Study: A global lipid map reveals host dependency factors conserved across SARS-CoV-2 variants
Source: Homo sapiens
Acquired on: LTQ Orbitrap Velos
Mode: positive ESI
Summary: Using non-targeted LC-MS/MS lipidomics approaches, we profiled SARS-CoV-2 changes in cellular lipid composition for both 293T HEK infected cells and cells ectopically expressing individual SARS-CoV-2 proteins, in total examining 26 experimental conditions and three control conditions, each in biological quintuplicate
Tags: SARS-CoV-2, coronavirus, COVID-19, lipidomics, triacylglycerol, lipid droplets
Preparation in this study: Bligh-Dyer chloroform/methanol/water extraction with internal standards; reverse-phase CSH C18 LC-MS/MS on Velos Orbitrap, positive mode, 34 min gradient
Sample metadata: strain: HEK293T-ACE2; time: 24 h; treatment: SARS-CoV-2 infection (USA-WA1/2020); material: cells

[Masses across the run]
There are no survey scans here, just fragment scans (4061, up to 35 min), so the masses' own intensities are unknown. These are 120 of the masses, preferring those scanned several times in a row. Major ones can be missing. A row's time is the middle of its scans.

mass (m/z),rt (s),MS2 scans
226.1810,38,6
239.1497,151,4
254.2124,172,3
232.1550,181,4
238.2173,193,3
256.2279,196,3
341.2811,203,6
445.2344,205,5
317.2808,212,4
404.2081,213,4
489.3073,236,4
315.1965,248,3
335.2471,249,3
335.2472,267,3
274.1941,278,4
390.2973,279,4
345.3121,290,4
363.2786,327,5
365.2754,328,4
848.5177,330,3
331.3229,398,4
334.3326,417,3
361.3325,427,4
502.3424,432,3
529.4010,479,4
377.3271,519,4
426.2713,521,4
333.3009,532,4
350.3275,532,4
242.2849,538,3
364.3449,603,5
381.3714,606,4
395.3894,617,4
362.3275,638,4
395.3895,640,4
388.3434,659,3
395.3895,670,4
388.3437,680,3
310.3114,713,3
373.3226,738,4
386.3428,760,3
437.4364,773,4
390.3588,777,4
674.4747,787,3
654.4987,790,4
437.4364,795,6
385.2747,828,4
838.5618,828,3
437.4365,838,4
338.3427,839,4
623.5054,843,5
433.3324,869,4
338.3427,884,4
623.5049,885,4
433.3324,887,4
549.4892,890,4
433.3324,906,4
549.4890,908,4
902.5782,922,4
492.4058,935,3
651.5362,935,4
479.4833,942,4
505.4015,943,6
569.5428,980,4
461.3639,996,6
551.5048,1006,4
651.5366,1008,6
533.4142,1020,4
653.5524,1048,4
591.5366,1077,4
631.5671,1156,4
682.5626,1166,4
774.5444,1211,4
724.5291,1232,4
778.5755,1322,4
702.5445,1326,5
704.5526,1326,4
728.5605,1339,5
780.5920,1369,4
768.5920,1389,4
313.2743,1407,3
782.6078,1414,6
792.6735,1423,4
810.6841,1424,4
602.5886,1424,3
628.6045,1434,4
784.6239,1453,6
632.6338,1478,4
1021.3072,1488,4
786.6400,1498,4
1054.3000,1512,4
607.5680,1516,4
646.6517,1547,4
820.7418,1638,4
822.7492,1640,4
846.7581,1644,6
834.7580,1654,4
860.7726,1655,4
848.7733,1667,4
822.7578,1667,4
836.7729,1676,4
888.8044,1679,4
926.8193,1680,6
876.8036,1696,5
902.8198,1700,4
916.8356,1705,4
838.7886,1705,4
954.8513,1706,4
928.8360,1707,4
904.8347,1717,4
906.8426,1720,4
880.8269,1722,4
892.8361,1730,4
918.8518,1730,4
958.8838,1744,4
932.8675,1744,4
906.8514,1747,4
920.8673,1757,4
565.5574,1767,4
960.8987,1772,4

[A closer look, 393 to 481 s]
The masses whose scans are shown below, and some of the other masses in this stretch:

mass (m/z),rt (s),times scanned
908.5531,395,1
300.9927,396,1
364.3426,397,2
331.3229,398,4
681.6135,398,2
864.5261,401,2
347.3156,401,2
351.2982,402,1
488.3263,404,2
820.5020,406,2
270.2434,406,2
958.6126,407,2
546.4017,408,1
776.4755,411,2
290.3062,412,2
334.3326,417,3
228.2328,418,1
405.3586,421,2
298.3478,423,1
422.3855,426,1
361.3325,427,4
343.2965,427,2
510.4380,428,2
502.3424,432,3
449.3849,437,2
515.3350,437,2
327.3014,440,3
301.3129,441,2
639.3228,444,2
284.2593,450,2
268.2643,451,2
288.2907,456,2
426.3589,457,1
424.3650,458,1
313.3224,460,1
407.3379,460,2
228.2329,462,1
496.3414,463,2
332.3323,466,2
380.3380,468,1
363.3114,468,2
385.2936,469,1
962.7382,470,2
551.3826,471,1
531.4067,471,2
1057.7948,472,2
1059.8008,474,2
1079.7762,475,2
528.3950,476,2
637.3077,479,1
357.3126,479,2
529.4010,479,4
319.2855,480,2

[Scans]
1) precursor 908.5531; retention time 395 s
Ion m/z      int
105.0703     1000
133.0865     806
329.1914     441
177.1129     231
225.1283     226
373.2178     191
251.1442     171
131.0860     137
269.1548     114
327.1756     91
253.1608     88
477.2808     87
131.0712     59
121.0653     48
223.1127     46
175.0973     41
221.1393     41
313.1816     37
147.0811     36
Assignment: Low-mass fragments fit 133.0865 C6H13O3+, 131.0860 C10H11+, 131.0712 C6H11O3+, 105.0703 C8H9+. Possible markers: 133.0865 (polyethylene glycol unit).

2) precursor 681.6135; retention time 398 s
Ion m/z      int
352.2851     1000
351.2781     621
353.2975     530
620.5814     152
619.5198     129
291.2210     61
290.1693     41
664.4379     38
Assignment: Candidate ion formulas, none certain: C41H81N2O5+, score 0.12.

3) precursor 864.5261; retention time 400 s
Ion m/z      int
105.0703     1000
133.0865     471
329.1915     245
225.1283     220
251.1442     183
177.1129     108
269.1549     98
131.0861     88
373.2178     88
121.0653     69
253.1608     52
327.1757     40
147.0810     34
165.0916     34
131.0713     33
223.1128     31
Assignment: Low-mass fragments fit 133.0865 C6H13O3+, 131.0861 C10H11+, 121.0653 C8H9O+, 105.0703 C8H9+. Possible markers: 133.0865 (polyethylene glycol unit).

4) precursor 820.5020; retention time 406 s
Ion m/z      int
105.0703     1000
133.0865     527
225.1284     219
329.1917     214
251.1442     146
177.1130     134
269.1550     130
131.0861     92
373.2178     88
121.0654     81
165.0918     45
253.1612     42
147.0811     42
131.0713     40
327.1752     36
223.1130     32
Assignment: Low-mass fragments fit 133.0865 C6H13O3+, 131.0861 C10H11+, 121.0654 C8H9O+, 105.0703 C8H9+. Possible markers: 133.0865 (polyethylene glycol unit).

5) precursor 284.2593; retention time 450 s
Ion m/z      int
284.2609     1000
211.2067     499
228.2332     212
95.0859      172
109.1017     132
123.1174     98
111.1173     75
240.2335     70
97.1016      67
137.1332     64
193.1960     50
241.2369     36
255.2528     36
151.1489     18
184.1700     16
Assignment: Composition C17H34NO2+; not identified further.
Chance of each structure for C17H33NO2 [M+H]+: CCCCCCCCCCCCCC(=O)NCCC=O (in silico) (0.10) | none of these (0.90)
Peak formulas, by exact mass: 95.0859 C7H11+ | 97.1016 C7H13+ | 109.1017 C8H13+ | 111.1173 C8H15+ | 123.1174 C9H15+ | 137.1332 C10H17+ | 193.1960 C14H25+ (C3H9NO2 lost) | 211.2067 C14H27O+ (C3H7NO lost) | 228.2332 C14H30NO+ (C3H4O lost) | 240.2335 C15H30NO+ (C2H4O lost) | 284.2609 C17H34NO2+ (precursor)

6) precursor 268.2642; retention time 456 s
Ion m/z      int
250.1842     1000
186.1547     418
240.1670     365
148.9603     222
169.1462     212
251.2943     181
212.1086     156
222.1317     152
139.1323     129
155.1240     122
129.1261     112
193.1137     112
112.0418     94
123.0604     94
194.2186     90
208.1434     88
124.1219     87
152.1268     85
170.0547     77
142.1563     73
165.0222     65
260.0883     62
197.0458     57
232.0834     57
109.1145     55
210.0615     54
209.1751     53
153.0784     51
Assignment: Ion formula probably C17H34NO+. Much of the strong signal is not assigned to this ion.

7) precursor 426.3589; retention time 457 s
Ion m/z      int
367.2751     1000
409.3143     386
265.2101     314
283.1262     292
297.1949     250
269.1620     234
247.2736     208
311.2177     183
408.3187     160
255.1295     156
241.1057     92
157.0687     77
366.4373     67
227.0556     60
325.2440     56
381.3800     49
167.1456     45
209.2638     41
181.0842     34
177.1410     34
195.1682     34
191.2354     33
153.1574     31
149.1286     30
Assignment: Ion formula probably C25H48NO4+.

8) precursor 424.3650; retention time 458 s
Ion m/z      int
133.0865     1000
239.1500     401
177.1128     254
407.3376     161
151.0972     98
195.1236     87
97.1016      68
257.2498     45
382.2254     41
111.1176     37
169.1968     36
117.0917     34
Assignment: Likely Laureth-5, CCCCCCCCCCCCOCCOCCOCCOCCOCCO or a close isomer (C22H46O6, [M+NH4]+). Likely class: Organooxygen compounds.
Peak formulas, by exact mass: 97.1016 C7H13+ | 151.0972 C6H15O4+ | 195.1236 C8H19O5+ | 239.1500 C10H23O6+ | 407.3376 C22H47O6+ (NH3 lost)

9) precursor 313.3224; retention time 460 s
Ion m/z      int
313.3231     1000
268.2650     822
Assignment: C19H41N2O+; most likely C19H40N2O as [M+H]+. No structure assigned. A better scan would help confirm this.
Chance of each structure for C19H40N2O [M+H]+: N-[3-(dimethylamino)propyl]tetradecanamide, CCCCCCCCCCCCCC(=O)NCCCN(C)C (0.35) | N-[2-(dimethylamino)ethyl]pentadecanamide, CCCCCCCCCCCCCCC(=O)NCCN(C)C (0.14) | N-[2-(dimethylamino)ethyl]-N-methyltetradecanamide, CCCCCCCCCCCCCC(=O)N(C)CCN(C)C (0.06) | N-[3-(dimethylamino)propyl]-2-hexyloctanamide, CCCCCCC(CCCCCC)C(=O)NCCCN(C)C (0.05) | none of these (0.40)
Peak formulas, by exact mass: 268.2650 C17H34NO+ (C2H7N lost) | 313.3231 C19H41N2O+ (precursor)

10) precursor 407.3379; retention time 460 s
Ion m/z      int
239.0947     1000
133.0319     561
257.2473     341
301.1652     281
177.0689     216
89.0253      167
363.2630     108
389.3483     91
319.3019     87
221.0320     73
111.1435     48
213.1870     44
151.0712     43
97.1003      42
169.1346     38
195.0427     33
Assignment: Comes out with scan 8, and the two masses fit one molecule, C22H46O6, as [M+NH4]+ there and [M+H]+ here. So this ion is probably C22H47O6+.

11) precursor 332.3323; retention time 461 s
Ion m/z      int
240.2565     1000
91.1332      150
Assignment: Ion formula probably C23H42N+. A better scan would help confirm this. Much of the strong signal is not assigned to this ion.

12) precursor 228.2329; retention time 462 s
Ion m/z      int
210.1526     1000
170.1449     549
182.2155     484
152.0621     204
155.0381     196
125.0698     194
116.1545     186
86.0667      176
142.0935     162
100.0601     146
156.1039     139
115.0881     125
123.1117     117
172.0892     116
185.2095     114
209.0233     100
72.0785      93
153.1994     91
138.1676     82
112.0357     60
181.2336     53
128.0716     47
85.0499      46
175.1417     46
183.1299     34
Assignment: Ion formula probably C14H30NO+. Much of the strong signal is not assigned to this ion.

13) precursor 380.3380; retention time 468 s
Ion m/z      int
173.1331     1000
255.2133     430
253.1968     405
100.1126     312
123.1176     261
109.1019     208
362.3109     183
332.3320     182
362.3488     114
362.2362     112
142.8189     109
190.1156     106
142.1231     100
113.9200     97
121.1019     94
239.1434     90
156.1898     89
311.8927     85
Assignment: Ion formula probably C20H46NO5+. A better scan would help confirm this.
Peak formulas, by exact mass: 109.1019 C8H13+ | 121.1019 C9H13+ | 123.1176 C9H15+ | 173.1331 C13H17+

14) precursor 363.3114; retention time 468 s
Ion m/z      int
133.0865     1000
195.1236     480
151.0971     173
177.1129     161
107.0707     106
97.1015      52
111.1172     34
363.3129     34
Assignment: [M+H]+ of 3,6,9,12-Tetraoxatetracosan-1-ol (C20H42O5); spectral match. CCCCCCCCCCCCOCCOCCOCCOCCO Chain, branch and double-bond positions are not determined.
Peak formulas, by exact mass: 151.0971 C6H15O4+ | 195.1236 C8H19O5+ | 363.3129 C20H43O5+ (precursor)

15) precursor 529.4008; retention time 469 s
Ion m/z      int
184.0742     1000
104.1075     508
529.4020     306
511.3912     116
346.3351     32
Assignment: Candidate ion formulas, none certain: C32H53N2O4+, score 0.79; C25H58N2O7P+, score 0.18. Top candidate: [M+H]+ of C32H52N2O4. If C32H53N2O4+: assigned product ions: 511.3912 C32H51N2O3+, 104.1075 C5H14NO+. Losses from the precursor: H2O to 511.3912.

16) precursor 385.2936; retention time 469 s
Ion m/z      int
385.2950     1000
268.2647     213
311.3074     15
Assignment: Appears at about the same time as scan 14, and the two masses fit one molecule, C20H42O5, as [M+H]+ there and [M+Na]+ here. That would make the ion C20H42NaO5+.

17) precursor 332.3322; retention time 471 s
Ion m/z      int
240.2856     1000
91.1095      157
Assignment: Ion formula probably C23H42N+. Much of the strong signal is not assigned to this ion.

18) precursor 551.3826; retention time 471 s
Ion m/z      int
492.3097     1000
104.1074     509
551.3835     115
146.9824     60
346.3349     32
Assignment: Ion formula probably C32H52N2NaO4+. Another ion of the same compound would help confirm this.
Peak formulas, by exact mass: 104.1074 C5H14NO+ | 492.3097 C29H43NNaO4+ (C3H9N lost) | 551.3835 C32H52N2NaO4+ (precursor)

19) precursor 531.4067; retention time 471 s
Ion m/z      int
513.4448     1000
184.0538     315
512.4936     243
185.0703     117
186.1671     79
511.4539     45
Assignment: Ion formula probably C33H55O5+. A better scan would help confirm this. Much of the strong signal is not assigned to this ion.

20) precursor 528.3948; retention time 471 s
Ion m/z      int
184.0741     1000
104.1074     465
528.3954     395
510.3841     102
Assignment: Losses from the precursor: H2O to 510.3841. Low-mass fragments fit 104.1074 C5H14NO+. Possible markers: 104.1074 (choline).

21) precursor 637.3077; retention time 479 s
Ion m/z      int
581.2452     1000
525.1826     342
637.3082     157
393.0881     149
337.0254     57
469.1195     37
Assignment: Candidate ion formulas, none certain: C29H49O15+, score 0.82. Top candidate: [M+H]+ of C29H48O15. If C29H49O15+: fragments: 581.2452 C25H41O15+, 525.1826 C21H33O15+, 393.0881 C11H21O15+. Losses from the precursor: C4H8 to 581.2452.

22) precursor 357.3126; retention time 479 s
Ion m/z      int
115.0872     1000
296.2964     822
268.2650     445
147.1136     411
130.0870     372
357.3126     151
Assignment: C20H41N2O3+; most likely C20H40N2O3 as [M+H]+. No structure assigned. Likely class: Carboxylic acids and derivatives.
Chance of each structure for C20H40N2O3 [M+H]+: N6-myristoyl lysine, CCCCCCCCCCCCCC(=O)NCCCCC(N)C(=O)O (0.24) | 2,5-diaminopentanoic acid pentadecanoic acid, CCCCCCCCCCCCCCC(=O)NC(CCCN)C(=O)O (0.13) | Lys-C14:0, CCCCCCCCCCCCCC(=O)NC(CCCCN)C(=O)O (0.13) | none of these (0.50)
Peak formulas, by exact mass: 115.0872 C5H11N2O+ | 130.0870 C6H12NO2+ | 147.1136 C6H15N2O2+ | 268.2650 C17H34NO+ (C3H7NO2 lost) | 296.2964 C19H38NO+ (CH3NO2 lost) | 357.3126 C20H41N2O3+ (precursor)

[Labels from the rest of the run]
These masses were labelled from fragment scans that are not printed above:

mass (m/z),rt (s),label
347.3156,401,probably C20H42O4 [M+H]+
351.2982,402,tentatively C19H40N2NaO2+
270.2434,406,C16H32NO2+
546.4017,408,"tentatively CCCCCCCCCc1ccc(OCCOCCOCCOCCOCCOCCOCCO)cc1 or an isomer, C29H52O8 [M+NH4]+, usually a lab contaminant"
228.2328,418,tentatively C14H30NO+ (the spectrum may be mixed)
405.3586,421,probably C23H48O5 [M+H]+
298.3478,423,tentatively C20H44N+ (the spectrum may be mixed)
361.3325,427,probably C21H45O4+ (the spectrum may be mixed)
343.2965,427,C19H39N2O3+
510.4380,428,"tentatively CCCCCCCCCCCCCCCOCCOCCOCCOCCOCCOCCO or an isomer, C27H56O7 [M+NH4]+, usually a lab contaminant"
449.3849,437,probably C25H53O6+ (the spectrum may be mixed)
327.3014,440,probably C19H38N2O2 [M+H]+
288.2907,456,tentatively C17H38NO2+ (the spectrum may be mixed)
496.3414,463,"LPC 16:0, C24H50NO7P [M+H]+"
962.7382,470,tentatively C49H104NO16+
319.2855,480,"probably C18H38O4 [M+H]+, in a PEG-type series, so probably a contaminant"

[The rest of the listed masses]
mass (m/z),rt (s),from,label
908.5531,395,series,"likely an ethoxylated polymer, in a series with steps of C2H4O"
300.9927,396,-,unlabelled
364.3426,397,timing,probably [M+NH4]+ of the molecule that gives 347.3156 (C20H42O4)
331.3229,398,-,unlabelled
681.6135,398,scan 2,unlabelled
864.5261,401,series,"likely an ethoxylated polymer, in a series with steps of C2H4O"
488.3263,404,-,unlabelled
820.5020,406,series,"likely an ethoxylated polymer, in a series with steps of C2H4O"
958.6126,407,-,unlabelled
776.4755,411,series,"likely an ethoxylated polymer, in a series with steps of C2H4O"
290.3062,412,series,"likely an ethoxylated polymer, in a series with steps of C2H4O"
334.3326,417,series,"likely an ethoxylated polymer, in a series with steps of C2H4O"
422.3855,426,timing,probably [M+NH4]+ of the molecule that gives 405.3586 (C23H48O5)
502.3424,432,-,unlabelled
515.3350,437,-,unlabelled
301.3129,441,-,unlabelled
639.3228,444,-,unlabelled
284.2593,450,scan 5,C17H34NO2+
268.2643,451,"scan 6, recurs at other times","tentatively C17H34NO+ (the spectrum may be mixed) (perhaps background, or a peak's tail)"
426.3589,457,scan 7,tentatively C25H48NO4+
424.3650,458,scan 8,"likely Laureth-5 or an isomer, C22H46O6 [M+NH4]+, usually a lab contaminant"
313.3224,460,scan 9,probably C19H40N2O [M+H]+
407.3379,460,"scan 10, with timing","probably [M+H]+ of the molecule that gives 424.3650 (likely Laureth-5 or an isomer), usually a lab contaminant"
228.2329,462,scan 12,tentatively C14H30NO+ (the spectrum may be mixed)
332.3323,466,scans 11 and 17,tentatively C23H42N+ (the spectrum may be mixed)
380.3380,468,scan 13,tentatively C20H46NO5+
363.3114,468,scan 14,"putatively 3,6,9,12-Tetraoxatetracosan-1-ol or an isomer, C20H42O5 [M+H]+, usually a lab contaminant"
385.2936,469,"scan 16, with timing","probably [M+Na]+ of the molecule that gives 363.3114 (putatively 3,6,9,12-Tetraoxatetracosan-1-ol or an isomer), usually a lab contaminant"
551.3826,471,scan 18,tentatively C32H52N2NaO4+
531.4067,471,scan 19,tentatively C33H55O5+ (the spectrum may be mixed)
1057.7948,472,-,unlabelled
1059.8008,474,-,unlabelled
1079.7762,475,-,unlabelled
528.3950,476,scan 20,unlabelled
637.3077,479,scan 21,unlabelled
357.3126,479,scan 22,probably C20H40N2O3 [M+H]+
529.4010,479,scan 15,unlabelled

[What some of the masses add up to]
- At 401 s, 2 masses probably come from one molecule, C20H42O4: 347.3156 [M+H]+ and 364.3426 [M+NH4]+.
- At 421 s, 2 masses probably come from one molecule, C23H48O5: 405.3586 [M+H]+ and 422.3855 [M+NH4]+.
- At 458 s, 2 masses probably come from one molecule, likely Laureth-5 or an isomer (C22H46O6), usually a lab contaminant: 424.3650 [M+NH4]+ and 407.3379 [M+H]+.
- At 468 s, 2 masses probably come from one molecule, putatively 3,6,9,12-Tetraoxatetracosan-1-ol or an isomer (C20H42O5), usually a lab contaminant: 363.3114 [M+H]+ and 385.2936 [M+Na]+.